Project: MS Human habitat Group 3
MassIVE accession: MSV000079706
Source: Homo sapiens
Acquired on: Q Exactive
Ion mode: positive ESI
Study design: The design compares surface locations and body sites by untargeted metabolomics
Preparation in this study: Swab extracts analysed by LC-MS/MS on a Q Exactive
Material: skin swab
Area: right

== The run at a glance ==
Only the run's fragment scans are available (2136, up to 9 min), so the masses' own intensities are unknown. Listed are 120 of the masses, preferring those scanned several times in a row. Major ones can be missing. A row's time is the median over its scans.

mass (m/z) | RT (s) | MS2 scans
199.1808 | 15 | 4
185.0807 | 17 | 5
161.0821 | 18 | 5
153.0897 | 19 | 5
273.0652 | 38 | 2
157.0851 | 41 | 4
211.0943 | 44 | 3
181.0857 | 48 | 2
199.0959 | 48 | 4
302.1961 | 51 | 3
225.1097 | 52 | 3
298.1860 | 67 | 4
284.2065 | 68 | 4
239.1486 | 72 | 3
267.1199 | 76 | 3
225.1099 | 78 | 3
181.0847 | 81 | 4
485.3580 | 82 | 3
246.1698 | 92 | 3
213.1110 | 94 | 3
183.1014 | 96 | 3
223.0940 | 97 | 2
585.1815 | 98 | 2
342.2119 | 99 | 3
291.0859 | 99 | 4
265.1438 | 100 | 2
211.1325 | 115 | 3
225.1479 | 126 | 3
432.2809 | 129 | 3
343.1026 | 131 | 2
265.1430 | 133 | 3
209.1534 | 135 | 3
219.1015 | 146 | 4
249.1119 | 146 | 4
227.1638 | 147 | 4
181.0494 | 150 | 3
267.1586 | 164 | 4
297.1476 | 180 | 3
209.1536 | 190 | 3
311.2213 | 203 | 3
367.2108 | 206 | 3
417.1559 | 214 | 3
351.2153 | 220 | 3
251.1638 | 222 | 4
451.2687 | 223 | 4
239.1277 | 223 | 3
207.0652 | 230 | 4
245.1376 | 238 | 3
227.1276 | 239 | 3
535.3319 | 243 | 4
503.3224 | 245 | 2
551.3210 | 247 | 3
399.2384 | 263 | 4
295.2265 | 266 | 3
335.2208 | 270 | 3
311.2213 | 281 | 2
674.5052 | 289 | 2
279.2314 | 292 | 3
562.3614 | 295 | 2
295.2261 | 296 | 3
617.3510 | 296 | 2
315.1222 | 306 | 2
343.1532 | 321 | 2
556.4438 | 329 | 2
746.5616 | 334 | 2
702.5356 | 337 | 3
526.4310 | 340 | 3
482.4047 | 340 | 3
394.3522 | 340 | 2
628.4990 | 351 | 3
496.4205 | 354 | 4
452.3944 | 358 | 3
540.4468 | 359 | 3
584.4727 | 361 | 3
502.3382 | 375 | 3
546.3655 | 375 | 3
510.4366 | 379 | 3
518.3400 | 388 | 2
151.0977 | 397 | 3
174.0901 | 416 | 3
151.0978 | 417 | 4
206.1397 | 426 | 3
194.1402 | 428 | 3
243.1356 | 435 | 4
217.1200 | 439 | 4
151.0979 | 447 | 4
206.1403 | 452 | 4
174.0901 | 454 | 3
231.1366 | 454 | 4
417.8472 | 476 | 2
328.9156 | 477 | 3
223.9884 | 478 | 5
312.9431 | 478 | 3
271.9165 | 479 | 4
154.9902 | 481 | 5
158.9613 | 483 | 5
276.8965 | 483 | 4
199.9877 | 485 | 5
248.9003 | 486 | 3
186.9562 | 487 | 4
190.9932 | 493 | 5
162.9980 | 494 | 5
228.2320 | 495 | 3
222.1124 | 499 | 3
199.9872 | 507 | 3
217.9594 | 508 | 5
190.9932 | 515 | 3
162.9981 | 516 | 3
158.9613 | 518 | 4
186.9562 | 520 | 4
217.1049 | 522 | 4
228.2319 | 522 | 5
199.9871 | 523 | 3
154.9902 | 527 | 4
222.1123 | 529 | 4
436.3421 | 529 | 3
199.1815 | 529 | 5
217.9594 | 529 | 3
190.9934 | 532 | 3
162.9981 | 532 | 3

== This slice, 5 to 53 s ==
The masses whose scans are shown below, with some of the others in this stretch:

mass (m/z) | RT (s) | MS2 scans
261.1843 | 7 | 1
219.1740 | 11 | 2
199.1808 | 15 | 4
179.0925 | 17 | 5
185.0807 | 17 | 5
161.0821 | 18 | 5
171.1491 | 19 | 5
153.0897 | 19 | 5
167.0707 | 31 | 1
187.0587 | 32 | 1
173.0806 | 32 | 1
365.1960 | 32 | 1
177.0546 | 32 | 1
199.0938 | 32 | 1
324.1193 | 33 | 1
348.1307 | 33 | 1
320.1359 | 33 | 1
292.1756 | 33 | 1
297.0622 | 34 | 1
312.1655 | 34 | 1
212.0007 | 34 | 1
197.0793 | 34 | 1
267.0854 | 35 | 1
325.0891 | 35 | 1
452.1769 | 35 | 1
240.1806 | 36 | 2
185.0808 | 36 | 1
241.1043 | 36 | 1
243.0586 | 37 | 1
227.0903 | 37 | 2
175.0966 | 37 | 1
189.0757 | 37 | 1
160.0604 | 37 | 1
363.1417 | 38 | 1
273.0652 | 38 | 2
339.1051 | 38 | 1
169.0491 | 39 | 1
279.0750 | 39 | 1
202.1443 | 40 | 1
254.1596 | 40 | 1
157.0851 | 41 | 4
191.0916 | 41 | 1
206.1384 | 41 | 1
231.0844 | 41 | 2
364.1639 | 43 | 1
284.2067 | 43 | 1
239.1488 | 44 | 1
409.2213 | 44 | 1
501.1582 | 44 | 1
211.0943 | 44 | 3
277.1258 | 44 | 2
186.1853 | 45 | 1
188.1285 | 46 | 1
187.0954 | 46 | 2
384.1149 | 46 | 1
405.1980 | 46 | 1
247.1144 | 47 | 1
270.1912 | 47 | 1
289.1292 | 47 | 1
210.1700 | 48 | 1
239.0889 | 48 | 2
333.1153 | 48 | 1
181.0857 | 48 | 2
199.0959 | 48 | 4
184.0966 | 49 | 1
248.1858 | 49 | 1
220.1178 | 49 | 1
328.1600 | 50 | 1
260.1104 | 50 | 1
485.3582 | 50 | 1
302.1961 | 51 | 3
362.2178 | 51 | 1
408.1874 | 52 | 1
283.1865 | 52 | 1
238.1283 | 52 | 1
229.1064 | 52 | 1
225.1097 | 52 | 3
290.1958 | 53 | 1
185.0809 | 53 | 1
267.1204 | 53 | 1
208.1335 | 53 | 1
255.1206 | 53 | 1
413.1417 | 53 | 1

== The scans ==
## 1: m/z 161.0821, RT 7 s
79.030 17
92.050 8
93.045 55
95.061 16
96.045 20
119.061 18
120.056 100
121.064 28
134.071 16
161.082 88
Composition C8H9N4+; not identified further. Estimated probability 0.97.
Assigned peaks: m/z 79.030 C4H3N2+ | m/z 92.050 C6H6N+ | m/z 93.045 C5H5N2+ | m/z 95.061 C5H7N2+ | m/z 119.061 C7H7N2+ | m/z 120.056 C6H6N3+ | m/z 121.064 C6H7N3+• | m/z 134.071 C7H8N3+ | m/z 161.082 precursor

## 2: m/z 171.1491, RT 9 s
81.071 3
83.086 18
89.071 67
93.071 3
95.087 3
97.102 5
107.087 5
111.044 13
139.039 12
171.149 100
C9H19N2O+; most likely C9H18N2O as [M+H]+. No structure assigned. Estimated probability 0.91.
Assigned peaks: m/z 83.086 C6H11+ | m/z 89.071 C3H9N2O+ | m/z 171.149 precursor
Chance of each structure for C9H18N2O [M+H]+: 0.25 3-Cyclohexyl-1,1-dimethylurea, CN(C)C(=O)NC1CCCCC1 | 0.05 1-Cyclohexyl-3-ethylurea, CCNC(=O)NC1CCCCC1 | 0.70 other

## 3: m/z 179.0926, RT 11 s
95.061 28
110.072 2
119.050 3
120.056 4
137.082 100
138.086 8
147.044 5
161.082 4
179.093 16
Composition C8H11N4O+; not identified further. Estimated probability 1.00.
Assigned peaks: m/z 95.061 C5H7N2+ | m/z 120.056 C6H6N3+ | m/z 137.082 C6H9N4+ | m/z 161.082 C8H9N4+ | m/z 179.093 precursor

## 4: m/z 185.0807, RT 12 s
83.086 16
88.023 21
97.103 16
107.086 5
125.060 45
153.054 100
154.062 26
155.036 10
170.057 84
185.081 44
C9H13O4+; most likely C9H12O4 as [M+H]+. No structure assigned. Estimated probability 0.99. Class: Phenols.
Assigned peaks: m/z 83.086 C6H11+ | m/z 107.086 C8H11+ | m/z 125.060 C7H9O2+ | m/z 153.054 C8H9O3+ | m/z 154.062 C8H10O3+• | m/z 170.057 C8H10O4+• | m/z 185.081 precursor

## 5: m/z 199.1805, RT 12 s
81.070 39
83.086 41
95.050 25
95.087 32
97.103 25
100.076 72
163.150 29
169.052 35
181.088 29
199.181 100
Best ion formula, uncertain: C11H23N2O+. This spectrum alone may not be enough to confirm it.

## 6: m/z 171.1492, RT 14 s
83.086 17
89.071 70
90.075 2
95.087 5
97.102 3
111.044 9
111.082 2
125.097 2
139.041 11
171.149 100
C9H19N2O+; most likely C9H18N2O as [M+H]+. No structure assigned. Estimated probability 0.91.
Assigned peaks: m/z 83.086 C6H11+ | m/z 89.071 C3H9N2O+ | m/z 97.102 C7H13+ | m/z 171.149 precursor
Chance of each structure for C9H18N2O [M+H]+: 0.25 3-Cyclohexyl-1,1-dimethylurea, CN(C)C(=O)NC1CCCCC1 | 0.05 1-Cyclohexyl-3-ethylurea, CCNC(=O)NC1CCCCC1 | 0.70 other

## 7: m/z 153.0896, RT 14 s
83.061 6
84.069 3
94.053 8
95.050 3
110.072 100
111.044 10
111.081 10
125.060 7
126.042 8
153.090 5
C9H13O2+; most likely C9H12O2 as [M+H]+. No structure assigned.

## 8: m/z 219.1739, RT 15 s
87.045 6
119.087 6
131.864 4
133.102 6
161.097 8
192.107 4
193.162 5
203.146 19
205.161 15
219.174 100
Best ion formula, uncertain: C15H23O+.

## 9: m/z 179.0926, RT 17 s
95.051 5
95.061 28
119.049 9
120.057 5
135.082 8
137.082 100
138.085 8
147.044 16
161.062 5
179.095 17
C8H11N4O+; most likely C8H10N4O as [M+H]+. No structure assigned. This scan alone may not settle the call. Estimated probability 0.85.
Assigned peaks: m/z 95.061 C5H7N2+ | m/z 120.057 C6H6N3+ | m/z 137.082 C6H9N4+ | m/z 179.095 precursor

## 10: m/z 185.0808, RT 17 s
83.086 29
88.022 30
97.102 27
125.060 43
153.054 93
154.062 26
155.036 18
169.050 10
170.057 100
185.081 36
C9H13O4+; most likely C9H12O4 as [M+H]+. No structure assigned. Estimated probability 0.98.
Assigned peaks: m/z 83.086 C6H11+ | m/z 97.102 C7H13+ | m/z 125.060 C7H9O2+ | m/z 153.054 C8H9O3+ | m/z 154.062 C8H10O3+• | m/z 169.050 C8H9O4+ | m/z 170.057 C8H10O4+• | m/z 185.081 precursor

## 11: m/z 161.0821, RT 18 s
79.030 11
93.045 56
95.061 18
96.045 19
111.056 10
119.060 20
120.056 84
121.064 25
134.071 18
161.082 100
Composition C8H9N4+; not identified further. Estimated probability 0.97.
Assigned peaks: m/z 79.030 C4H3N2+ | m/z 93.045 C5H5N2+ | m/z 95.061 C5H7N2+ | m/z 119.060 C7H7N2+ | m/z 120.056 C6H6N3+ | m/z 121.064 C6H7N3+• | m/z 134.071 C7H8N3+ | m/z 161.082 precursor

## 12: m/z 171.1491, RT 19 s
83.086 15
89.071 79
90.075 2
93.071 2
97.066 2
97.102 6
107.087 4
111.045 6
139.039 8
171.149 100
C9H19N2O+; most likely C9H18N2O as [M+H]+. No structure assigned. Estimated probability 0.91.
Assigned peaks: m/z 83.086 C6H11+ | m/z 89.071 C3H9N2O+ | m/z 171.149 precursor
Chance of each structure for C9H18N2O [M+H]+: 0.25 3-Cyclohexyl-1,1-dimethylurea, CN(C)C(=O)NC1CCCCC1 | 0.05 1-Cyclohexyl-3-ethylurea, CCNC(=O)NC1CCCCC1 | 0.70 other

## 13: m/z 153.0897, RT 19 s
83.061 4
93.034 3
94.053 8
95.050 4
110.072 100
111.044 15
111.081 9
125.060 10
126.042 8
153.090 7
C9H13O2+; most likely C9H12O2 as [M+H]+. No structure assigned.

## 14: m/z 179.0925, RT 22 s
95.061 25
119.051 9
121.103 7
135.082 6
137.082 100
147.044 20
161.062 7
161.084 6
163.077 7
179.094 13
Best ion formula, uncertain: C8H11N4O+. This scan alone may not settle the call. Estimated probability 0.78.
Assigned peaks: m/z 95.061 C5H7N2+ | m/z 137.082 C6H9N4+ | m/z 179.094 precursor

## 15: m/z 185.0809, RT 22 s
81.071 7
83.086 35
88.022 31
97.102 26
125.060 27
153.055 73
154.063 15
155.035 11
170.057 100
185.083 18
C9H13O4+; most likely C9H12O4 as [M+H]+. No structure assigned. Estimated probability 0.98.
Assigned peaks: m/z 83.086 C6H11+ | m/z 97.102 C7H13+ | m/z 125.060 C7H9O2+ | m/z 153.055 C8H9O3+ | m/z 154.063 C8H10O3+• | m/z 170.057 C8H10O4+• | m/z 185.083 precursor

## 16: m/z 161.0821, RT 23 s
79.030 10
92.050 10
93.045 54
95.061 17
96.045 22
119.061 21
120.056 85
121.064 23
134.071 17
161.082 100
Composition C8H9N4+; not identified further. Estimated probability 0.97.
Assigned peaks: m/z 79.030 C4H3N2+ | m/z 92.050 C6H6N+ | m/z 93.045 C5H5N2+ | m/z 95.061 C5H7N2+ | m/z 119.061 C7H7N2+ | m/z 120.056 C6H6N3+ | m/z 121.064 C6H7N3+• | m/z 134.071 C7H8N3+ | m/z 161.082 precursor

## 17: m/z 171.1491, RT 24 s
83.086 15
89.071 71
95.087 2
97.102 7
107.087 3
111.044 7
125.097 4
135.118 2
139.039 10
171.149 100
C9H19N2O+; most likely C9H18N2O as [M+H]+. No structure assigned. Estimated probability 0.91.
Assigned peaks: m/z 83.086 C6H11+ | m/z 89.071 C3H9N2O+ | m/z 171.149 precursor
Chance of each structure for C9H18N2O [M+H]+: 0.25 3-Cyclohexyl-1,1-dimethylurea, CN(C)C(=O)NC1CCCCC1 | 0.05 1-Cyclohexyl-3-ethylurea, CCNC(=O)NC1CCCCC1 | 0.70 other

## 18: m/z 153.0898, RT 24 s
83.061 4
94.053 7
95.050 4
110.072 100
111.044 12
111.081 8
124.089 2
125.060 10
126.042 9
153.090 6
C9H13O2+; most likely C9H12O2 as [M+H]+. No structure assigned.

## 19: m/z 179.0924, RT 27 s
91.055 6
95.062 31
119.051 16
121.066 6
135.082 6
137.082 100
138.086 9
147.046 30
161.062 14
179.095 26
Best ion formula, uncertain: C8H11N4O+. This scan alone may not settle the call. Estimated probability 0.78.
Assigned peaks: m/z 137.082 C6H9N4+ | m/z 179.095 precursor

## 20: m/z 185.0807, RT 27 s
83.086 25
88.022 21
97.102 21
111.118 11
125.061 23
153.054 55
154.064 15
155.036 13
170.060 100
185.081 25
C9H13O4+; most likely C9H12O4 as [M+H]+. No structure assigned. Some main peaks are unassigned, so the spectrum may be mixed.

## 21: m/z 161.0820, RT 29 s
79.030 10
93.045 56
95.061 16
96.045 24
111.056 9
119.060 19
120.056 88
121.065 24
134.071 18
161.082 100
Composition C8H9N4+; not identified further. Estimated probability 0.97.
Assigned peaks: m/z 93.045 C5H5N2+ | m/z 95.061 C5H7N2+ | m/z 119.060 C7H7N2+ | m/z 120.056 C6H6N3+ | m/z 121.065 C6H7N3+• | m/z 134.071 C7H8N3+ | m/z 161.082 precursor

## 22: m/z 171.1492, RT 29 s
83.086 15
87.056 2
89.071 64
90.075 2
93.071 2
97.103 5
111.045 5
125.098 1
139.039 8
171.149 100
C9H19N2O+; most likely C9H18N2O as [M+H]+. No structure assigned. Estimated probability 0.91.
Assigned peaks: m/z 83.086 C6H11+ | m/z 89.071 C3H9N2O+ | m/z 171.149 precursor
Chance of each structure for C9H18N2O [M+H]+: 0.25 3-Cyclohexyl-1,1-dimethylurea, CN(C)C(=O)NC1CCCCC1 | 0.05 1-Cyclohexyl-3-ethylurea, CCNC(=O)NC1CCCCC1 | 0.70 other

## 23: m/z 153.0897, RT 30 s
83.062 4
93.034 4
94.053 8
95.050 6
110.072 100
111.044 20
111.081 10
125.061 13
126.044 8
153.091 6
C9H13O2+; most likely C9H12O2 as [M+H]+. No structure assigned.

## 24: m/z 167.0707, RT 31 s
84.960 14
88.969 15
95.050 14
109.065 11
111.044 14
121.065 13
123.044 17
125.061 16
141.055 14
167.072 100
Neutral losses: C2H2O to 125.061, CH2O2 to 121.065. Low-mass fragments fit 141.055 C7H9O3+, 123.044 C7H7O2+, 121.065 C8H9O+, 111.044 C6H7O2+, 109.065 C7H9O+, 95.050 C6H7O+.

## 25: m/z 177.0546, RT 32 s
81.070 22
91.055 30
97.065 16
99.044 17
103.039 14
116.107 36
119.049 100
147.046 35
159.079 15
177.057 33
Best ion formula, uncertain: C10H9O3+.

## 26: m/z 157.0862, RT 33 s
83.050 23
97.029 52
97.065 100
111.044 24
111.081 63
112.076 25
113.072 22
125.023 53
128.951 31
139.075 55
C8H13O3+; most likely C8H12O3 as [M+H]+. No structure assigned. Estimated probability 0.90.
Assigned peaks: m/z 83.050 C5H7O+ | m/z 97.029 C5H5O2+ | m/z 97.065 C6H9O+ | m/z 111.044 C6H7O2+ | m/z 111.081 C7H11O+ | m/z 139.075 C8H11O2+

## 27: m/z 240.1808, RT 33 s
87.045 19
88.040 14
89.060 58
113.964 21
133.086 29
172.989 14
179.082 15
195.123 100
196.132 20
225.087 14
C10H26NO5+; most likely C10H22O5 as [M+NH4]+. No structure assigned. This scan alone may not settle the call. Estimated probability 0.76.
Assigned peaks: m/z 87.045 C4H7O2+ | m/z 89.060 C4H9O2+ | m/z 195.123 C8H19O5+
Chance of each structure for C10H22O5 [M+NH4]+: 0.27 3,6,9,12-Tetraoxatetradecan-1-ol, CCOCCOCCOCCOCCO | 0.73 other

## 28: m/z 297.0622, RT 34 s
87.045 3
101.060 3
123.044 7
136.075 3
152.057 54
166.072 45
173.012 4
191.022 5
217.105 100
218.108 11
Low-mass fragments fit 166.072 C6H8N5O+, 123.044 C7H7O2+.

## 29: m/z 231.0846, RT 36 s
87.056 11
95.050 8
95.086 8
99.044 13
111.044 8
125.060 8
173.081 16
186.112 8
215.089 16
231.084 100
Low-mass fragments fit 125.060 C7H9O2+, 95.050 C6H7O+, 87.056 C3H7N2O+.

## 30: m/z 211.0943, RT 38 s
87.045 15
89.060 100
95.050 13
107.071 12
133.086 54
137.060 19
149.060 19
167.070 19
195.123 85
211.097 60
Low-mass fragments fit 107.071 C4H11O3+, 89.060 C4H9O2+, 87.045 C4H7O2+.

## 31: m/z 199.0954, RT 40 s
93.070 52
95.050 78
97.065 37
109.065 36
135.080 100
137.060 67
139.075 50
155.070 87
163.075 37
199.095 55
Neutral losses: 2 H2O to 163.075, C2H4O2 to 139.075, CH2O2 + H2O to 135.080. Low-mass fragments fit 155.070 C8H11O3+, 135.080 C9H11O+, 109.065 C7H9O+, 97.065 C6H9O+, 95.050 C6H7O+, 93.070 C7H9+.

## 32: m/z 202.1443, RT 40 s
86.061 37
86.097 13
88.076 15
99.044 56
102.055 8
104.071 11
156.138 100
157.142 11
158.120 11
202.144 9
C10H20NO3+; most likely C10H19NO3 as [M+H]+. No structure assigned. Estimated probability 0.95.
Assigned peaks: m/z 86.061 C4H8NO+ | m/z 86.097 C5H12N+ | m/z 88.076 C4H10NO+ | m/z 99.044 C5H7O2+ | m/z 102.055 C4H8NO2+ | m/z 104.071 C4H10NO2+ | m/z 156.138 C9H18NO+ | m/z 202.144 precursor

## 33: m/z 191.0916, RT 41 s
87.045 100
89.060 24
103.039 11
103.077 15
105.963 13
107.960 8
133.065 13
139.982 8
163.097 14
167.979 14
C8H15O5+; most likely C8H14O5 as [M+H]+. No structure assigned. Estimated probability 0.79.
Assigned peaks: m/z 87.045 C4H7O2+ | m/z 89.060 C4H9O2+ | m/z 103.039 C4H7O3+ | m/z 163.097 C7H15O4+
Chance of each structure for C8H14O5 [M+H]+: 0.14 Diethylene glycol diacetate, CC(=O)OCCOCCOC(C)=O | 0.86 other

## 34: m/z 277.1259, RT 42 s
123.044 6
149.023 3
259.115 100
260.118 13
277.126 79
C10H22NaO7+; most likely C10H22O7 as [M+Na]+. No structure assigned. Estimated probability 0.76.
Assigned peaks: m/z 123.044 C7H7O2+ | m/z 259.115 C10H20NaO6+ | m/z 277.126 precursor
Chance of each structure for C10H22O7 [M+Na]+: 0.10 Dipentaerythritol, OCC(CO)(CO)COCC(CO)(CO)CO | 0.90 other

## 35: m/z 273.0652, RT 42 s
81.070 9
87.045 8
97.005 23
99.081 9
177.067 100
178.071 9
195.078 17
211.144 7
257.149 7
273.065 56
Low-mass fragments fit 99.081 C6H11O+, 87.045 C4H7O2+, 81.070 C6H9+. Formula candidates: C14H15ClNaO2+, score 0.09.

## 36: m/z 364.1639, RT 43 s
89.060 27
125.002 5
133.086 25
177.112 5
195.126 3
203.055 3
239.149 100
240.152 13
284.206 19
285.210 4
Low-mass fragments fit 89.060 C4H9O2+.

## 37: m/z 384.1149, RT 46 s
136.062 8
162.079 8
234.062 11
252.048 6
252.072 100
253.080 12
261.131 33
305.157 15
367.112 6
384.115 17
Likely S-N6-succinyladenosine, O=C(O)CC(Nc1ncnc2c1ncn2C1OC(CO)C(O)C1O)C(=O)O (C14H17N5O8, [M+H]+). Estimated probability 0.77.
Assigned peaks: m/z 136.062 C5H6N5+ protonated adenine | m/z 234.062 C9H8N5O3+ | m/z 252.072 C9H10N5O4+ (*n1cnc2c(NC(CC(=O)O)C(=O)O)ncnc21) | m/z 384.115 precursor
Chance of each structure for C14H17N5O8 [M+H]+: 0.77 S-N6-succinyladenosine, O=C(O)CC(Nc1ncnc2c1ncn2C1OC(CO)C(O)C1O)C(=O)O | 0.03 O=C(O)CN(CC(=O)O)c1ncnc2c1ncn2C1OC(CO)C(O)C1O | 0.03 Nc1nc2c(c(=O)[nH]1)n(CC=CC(=O)O)c(=O)n2C1OC(CO)C(O)C1O | 0.17 other

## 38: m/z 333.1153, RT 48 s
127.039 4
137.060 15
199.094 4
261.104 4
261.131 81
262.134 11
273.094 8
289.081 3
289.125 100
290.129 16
Tentatively O=C(O)C(=O)OCCOCCOCCOCCOCCO (C12H22O9, [M+Na]+). Estimated probability 0.63.
Assigned peaks: m/z 137.060 C8H9O2+ | m/z 261.131 C10H22NaO6+ | m/z 273.094 C10H18NaO7+ | m/z 289.125 C11H22NaO7+
Chance of each structure for C12H22O9 [M+Na]+: 0.63 O=C(O)C(=O)OCCOCCOCCOCCOCCO | 0.37 other

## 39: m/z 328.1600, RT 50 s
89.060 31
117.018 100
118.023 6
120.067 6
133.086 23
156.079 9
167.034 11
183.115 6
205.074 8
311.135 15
Appears at about the same time as scan 38, and together they fit one molecule, C12H22O9, as [M+Na]+ there and [M+NH4]+ here. Tentatively O=C(O)C(=O)OCCOCCOCCOCCOCCO (C12H22O9, [M+NH4]+). Estimated probability 0.65.
Assigned peaks: m/z 89.060 C4H9O2+ | m/z 117.018 C4H5O4+ | m/z 167.034 C8H7O4+ | m/z 311.135 C12H23O9+
Chance of each structure for C12H22O9 [M+NH4]+: 0.65 O=C(O)C(=O)OCCOCCOCCOCCOCCO | 0.35 other

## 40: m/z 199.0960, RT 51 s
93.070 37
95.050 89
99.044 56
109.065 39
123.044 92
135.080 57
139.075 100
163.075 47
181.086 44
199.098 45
Composition C10H15O4+; not identified further. Estimated probability 1.00.
Assigned peaks: m/z 93.070 C7H9+ | m/z 95.050 C6H7O+ | m/z 99.044 C5H7O2+ | m/z 109.065 C7H9O+ | m/z 123.044 C7H7O2+ | m/z 135.080 C9H11O+ | m/z 139.075 C8H11O2+ | m/z 163.075 C10H11O2+ | m/z 181.086 C10H13O3+ | m/z 199.098 precursor

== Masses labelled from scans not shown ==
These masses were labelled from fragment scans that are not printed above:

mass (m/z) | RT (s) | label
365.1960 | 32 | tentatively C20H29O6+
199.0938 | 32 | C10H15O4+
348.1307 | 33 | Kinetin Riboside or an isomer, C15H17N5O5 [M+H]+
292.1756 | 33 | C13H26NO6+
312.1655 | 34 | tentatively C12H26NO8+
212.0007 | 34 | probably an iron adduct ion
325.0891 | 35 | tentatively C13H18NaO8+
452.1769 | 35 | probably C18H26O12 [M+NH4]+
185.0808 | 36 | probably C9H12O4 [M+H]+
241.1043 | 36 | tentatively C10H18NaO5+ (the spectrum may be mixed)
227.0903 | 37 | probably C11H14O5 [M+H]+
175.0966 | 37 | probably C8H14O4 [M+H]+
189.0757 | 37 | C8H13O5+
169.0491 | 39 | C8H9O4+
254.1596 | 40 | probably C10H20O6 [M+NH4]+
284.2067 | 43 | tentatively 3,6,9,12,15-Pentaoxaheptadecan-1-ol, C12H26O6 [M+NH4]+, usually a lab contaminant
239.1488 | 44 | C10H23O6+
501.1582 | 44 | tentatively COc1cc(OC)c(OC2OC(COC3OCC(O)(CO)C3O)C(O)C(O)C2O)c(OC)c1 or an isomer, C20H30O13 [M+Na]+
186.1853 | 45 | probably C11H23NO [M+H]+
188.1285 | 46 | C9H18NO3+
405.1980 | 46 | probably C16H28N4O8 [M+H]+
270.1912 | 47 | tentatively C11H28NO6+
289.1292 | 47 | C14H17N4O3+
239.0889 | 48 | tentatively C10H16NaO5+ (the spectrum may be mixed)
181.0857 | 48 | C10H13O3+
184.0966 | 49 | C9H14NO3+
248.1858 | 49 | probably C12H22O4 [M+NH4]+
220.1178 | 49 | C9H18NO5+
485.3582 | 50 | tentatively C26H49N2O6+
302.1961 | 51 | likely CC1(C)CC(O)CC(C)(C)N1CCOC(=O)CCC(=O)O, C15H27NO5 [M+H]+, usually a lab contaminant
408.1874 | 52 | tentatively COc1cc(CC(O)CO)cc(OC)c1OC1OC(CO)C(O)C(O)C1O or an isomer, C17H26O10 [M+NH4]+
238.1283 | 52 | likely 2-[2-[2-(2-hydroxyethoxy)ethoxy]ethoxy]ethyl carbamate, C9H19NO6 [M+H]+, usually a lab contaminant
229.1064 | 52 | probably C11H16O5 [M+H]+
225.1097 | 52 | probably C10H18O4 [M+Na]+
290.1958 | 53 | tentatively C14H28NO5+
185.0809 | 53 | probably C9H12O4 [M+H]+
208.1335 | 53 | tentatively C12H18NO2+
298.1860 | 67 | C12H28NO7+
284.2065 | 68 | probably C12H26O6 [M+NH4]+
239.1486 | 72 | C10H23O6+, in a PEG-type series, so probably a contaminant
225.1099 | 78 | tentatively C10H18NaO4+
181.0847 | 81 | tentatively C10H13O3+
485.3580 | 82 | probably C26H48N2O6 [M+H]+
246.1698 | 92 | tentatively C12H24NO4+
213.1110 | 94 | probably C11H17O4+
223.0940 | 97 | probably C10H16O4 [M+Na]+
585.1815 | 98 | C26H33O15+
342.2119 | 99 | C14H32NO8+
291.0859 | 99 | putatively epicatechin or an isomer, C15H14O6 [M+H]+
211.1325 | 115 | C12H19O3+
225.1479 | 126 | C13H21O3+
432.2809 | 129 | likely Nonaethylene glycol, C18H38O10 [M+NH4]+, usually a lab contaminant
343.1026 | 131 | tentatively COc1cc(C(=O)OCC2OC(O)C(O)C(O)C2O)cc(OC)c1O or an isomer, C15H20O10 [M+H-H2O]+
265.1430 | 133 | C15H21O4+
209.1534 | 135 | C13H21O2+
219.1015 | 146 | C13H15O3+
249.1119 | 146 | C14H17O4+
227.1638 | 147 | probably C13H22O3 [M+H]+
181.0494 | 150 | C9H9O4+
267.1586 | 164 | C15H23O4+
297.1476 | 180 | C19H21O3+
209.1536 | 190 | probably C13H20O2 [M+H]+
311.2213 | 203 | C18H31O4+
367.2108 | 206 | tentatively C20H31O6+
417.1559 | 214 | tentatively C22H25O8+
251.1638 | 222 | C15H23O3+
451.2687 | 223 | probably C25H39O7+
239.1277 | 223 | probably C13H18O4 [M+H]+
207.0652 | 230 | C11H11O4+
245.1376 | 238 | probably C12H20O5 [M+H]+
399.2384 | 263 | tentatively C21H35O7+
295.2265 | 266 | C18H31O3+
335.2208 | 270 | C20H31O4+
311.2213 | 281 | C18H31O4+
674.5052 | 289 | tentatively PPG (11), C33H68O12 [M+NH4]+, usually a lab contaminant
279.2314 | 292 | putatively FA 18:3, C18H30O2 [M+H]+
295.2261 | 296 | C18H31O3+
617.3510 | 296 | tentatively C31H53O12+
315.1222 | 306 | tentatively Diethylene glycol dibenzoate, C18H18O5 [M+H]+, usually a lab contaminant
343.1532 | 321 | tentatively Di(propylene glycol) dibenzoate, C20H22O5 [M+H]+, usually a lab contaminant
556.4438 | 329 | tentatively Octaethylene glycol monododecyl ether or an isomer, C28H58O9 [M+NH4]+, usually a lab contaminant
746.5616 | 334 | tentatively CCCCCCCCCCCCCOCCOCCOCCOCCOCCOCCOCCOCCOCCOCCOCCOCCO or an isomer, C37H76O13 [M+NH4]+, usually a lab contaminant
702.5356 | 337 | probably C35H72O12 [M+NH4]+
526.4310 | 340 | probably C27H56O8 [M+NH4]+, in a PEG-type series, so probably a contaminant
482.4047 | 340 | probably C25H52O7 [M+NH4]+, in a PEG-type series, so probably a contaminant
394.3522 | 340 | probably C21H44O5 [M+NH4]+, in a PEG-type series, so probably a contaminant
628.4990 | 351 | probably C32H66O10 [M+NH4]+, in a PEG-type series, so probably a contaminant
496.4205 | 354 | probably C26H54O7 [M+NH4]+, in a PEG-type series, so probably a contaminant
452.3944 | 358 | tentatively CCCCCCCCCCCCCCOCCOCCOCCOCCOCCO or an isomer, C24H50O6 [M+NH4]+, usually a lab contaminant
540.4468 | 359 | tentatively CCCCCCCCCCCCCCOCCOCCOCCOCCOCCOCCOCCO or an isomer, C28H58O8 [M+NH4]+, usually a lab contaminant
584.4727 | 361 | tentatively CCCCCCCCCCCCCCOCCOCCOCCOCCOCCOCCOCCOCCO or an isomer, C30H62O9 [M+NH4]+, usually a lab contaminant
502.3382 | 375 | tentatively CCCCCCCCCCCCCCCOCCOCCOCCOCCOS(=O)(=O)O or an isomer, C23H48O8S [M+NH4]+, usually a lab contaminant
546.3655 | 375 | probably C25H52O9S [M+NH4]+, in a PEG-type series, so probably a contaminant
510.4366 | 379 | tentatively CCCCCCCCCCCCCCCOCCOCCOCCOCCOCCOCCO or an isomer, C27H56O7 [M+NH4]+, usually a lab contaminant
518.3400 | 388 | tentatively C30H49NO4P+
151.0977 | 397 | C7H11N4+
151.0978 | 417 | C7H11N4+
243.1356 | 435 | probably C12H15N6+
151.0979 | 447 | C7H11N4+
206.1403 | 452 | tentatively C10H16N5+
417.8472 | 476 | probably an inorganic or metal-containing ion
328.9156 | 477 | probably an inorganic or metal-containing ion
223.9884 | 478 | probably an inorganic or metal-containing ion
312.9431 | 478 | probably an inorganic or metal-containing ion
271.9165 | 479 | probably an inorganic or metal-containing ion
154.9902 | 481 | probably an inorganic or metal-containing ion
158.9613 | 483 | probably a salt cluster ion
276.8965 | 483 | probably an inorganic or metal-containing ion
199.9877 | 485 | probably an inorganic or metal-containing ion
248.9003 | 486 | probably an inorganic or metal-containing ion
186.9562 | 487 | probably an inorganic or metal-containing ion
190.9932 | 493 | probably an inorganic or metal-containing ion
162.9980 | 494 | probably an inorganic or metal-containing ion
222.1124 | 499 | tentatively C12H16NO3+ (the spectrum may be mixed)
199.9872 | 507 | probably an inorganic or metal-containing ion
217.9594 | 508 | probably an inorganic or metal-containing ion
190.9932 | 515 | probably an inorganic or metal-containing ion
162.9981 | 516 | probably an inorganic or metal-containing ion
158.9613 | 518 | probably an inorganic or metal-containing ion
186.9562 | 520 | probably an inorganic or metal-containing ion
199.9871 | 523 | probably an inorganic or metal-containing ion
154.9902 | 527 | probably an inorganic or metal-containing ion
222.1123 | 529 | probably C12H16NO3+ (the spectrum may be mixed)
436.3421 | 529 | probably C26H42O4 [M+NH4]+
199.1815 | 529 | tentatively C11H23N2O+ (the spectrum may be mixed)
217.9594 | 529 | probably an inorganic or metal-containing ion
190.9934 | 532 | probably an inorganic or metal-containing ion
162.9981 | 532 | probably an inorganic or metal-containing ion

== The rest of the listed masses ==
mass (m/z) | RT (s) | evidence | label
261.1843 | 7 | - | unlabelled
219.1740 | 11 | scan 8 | tentatively C15H23O+
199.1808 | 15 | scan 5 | tentatively C11H23N2O+
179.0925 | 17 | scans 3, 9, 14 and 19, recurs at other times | probably C8H10N4O [M+H]+ (perhaps background, or a peak's tail)
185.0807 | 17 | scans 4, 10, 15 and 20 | probably C9H12O4 [M+H]+
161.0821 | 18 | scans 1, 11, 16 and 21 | C8H9N4+
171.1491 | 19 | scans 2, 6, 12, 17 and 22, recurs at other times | probably C9H18N2O [M+H]+ (perhaps background, or a peak's tail)
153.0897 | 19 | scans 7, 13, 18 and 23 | probably C9H12O2 [M+H]+
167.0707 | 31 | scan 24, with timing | probably [M+H-H2O]+ of the molecule that gives 185.0808 (C9H12O4)
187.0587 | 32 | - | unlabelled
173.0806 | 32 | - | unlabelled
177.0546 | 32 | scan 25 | tentatively C10H9O3+
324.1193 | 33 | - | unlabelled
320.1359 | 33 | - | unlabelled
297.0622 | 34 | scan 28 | unlabelled
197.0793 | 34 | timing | probably [M+Na]+ of the molecule that gives 175.0966 (C8H14O4)
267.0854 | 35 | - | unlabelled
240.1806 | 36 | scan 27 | probably C10H22O5 [M+NH4]+
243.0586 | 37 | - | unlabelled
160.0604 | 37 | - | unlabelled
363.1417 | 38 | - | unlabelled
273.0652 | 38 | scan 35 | unlabelled
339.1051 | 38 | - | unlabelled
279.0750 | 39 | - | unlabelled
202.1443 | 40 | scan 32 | probably C10H19NO3 [M+H]+
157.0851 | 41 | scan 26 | probably C8H12O3 [M+H]+
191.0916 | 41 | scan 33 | probably C8H14O5 [M+H]+
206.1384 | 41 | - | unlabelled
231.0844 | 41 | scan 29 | unlabelled
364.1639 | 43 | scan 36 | unlabelled
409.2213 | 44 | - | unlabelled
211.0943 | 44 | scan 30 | unlabelled
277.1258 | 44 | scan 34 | probably C10H22O7 [M+Na]+
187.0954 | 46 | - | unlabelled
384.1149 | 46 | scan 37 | likely S-N6-succinyladenosine, C14H17N5O8 [M+H]+
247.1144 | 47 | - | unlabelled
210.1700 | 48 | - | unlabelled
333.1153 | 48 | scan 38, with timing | probably [M+Na]+ of the molecule that gives 328.1600 (tentatively O=C(O)C(=O)OCCOCCOCCOCCOCCO), usually a lab contaminant
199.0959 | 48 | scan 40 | C10H15O4+
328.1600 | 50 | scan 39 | tentatively O=C(O)C(=O)OCCOCCOCCOCCOCCO, C12H22O9 [M+NH4]+, usually a lab contaminant
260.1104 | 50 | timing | probably [M+Na]+ of the molecule that gives 238.1283 (C9H19NO6), usually a lab contaminant
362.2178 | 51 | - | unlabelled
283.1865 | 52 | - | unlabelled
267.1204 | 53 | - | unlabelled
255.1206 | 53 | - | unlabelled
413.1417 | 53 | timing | probably [M+Na]+ of the molecule that gives 408.1874 (tentatively COc1cc(CC(O)CO)cc(OC)c1OC1OC(CO)C(O)C(O)C1O or an isomer)
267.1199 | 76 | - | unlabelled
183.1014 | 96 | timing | probably [M+H-H2O]+ of the molecule that gives 223.0940 (C10H16O4)
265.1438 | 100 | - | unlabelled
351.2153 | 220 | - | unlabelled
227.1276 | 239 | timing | probably [M+H-H2O]+ of the molecule that gives 245.1376 (C12H20O5)
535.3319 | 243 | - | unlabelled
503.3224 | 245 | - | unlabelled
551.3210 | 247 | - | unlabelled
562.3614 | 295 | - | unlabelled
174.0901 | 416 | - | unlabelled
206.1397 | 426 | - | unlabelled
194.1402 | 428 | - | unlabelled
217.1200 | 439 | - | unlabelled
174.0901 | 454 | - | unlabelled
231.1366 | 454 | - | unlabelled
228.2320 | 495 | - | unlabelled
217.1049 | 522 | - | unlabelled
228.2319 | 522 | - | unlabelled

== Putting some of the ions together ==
- At 36 s, 2 masses probably come from one molecule, C9H12O4: 185.0808 [M+H]+ and 167.0707 [M+H-H2O]+.
- At 37 s, 2 masses probably come from one molecule, C8H14O4: 175.0966 [M+H]+ and 197.0793 [M+Na]+.
- At 50 s, 2 masses probably come from one molecule, tentatively O=C(O)C(=O)OCCOCCOCCOCCOCCO (C12H22O9), usually a lab contaminant: 328.1600 [M+NH4]+ and 333.1153 [M+Na]+.
- At 52 s, 2 masses probably come from one molecule, tentatively COc1cc(CC(O)CO)cc(OC)c1OC1OC(CO)C(O)C(O)C1O or an isomer (C17H26O10): 408.1874 [M+NH4]+ and 413.1417 [M+Na]+.
- At 52 s, 2 masses probably come from one molecule, likely 2-[2-[2-(2-hydroxyethoxy)ethoxy]ethoxy]ethyl carbamate (C9H19NO6), usually a lab contaminant: 238.1283 [M+H]+ and 260.1104 [M+Na]+.
- At 97 s, 2 masses probably come from one molecule, C10H16O4: 223.0940 [M+Na]+ and 183.1014 [M+H-H2O]+.
- At 238 s, 2 masses probably come from one molecule, C12H20O5: 245.1376 [M+H]+ and 227.1276 [M+H-H2O]+.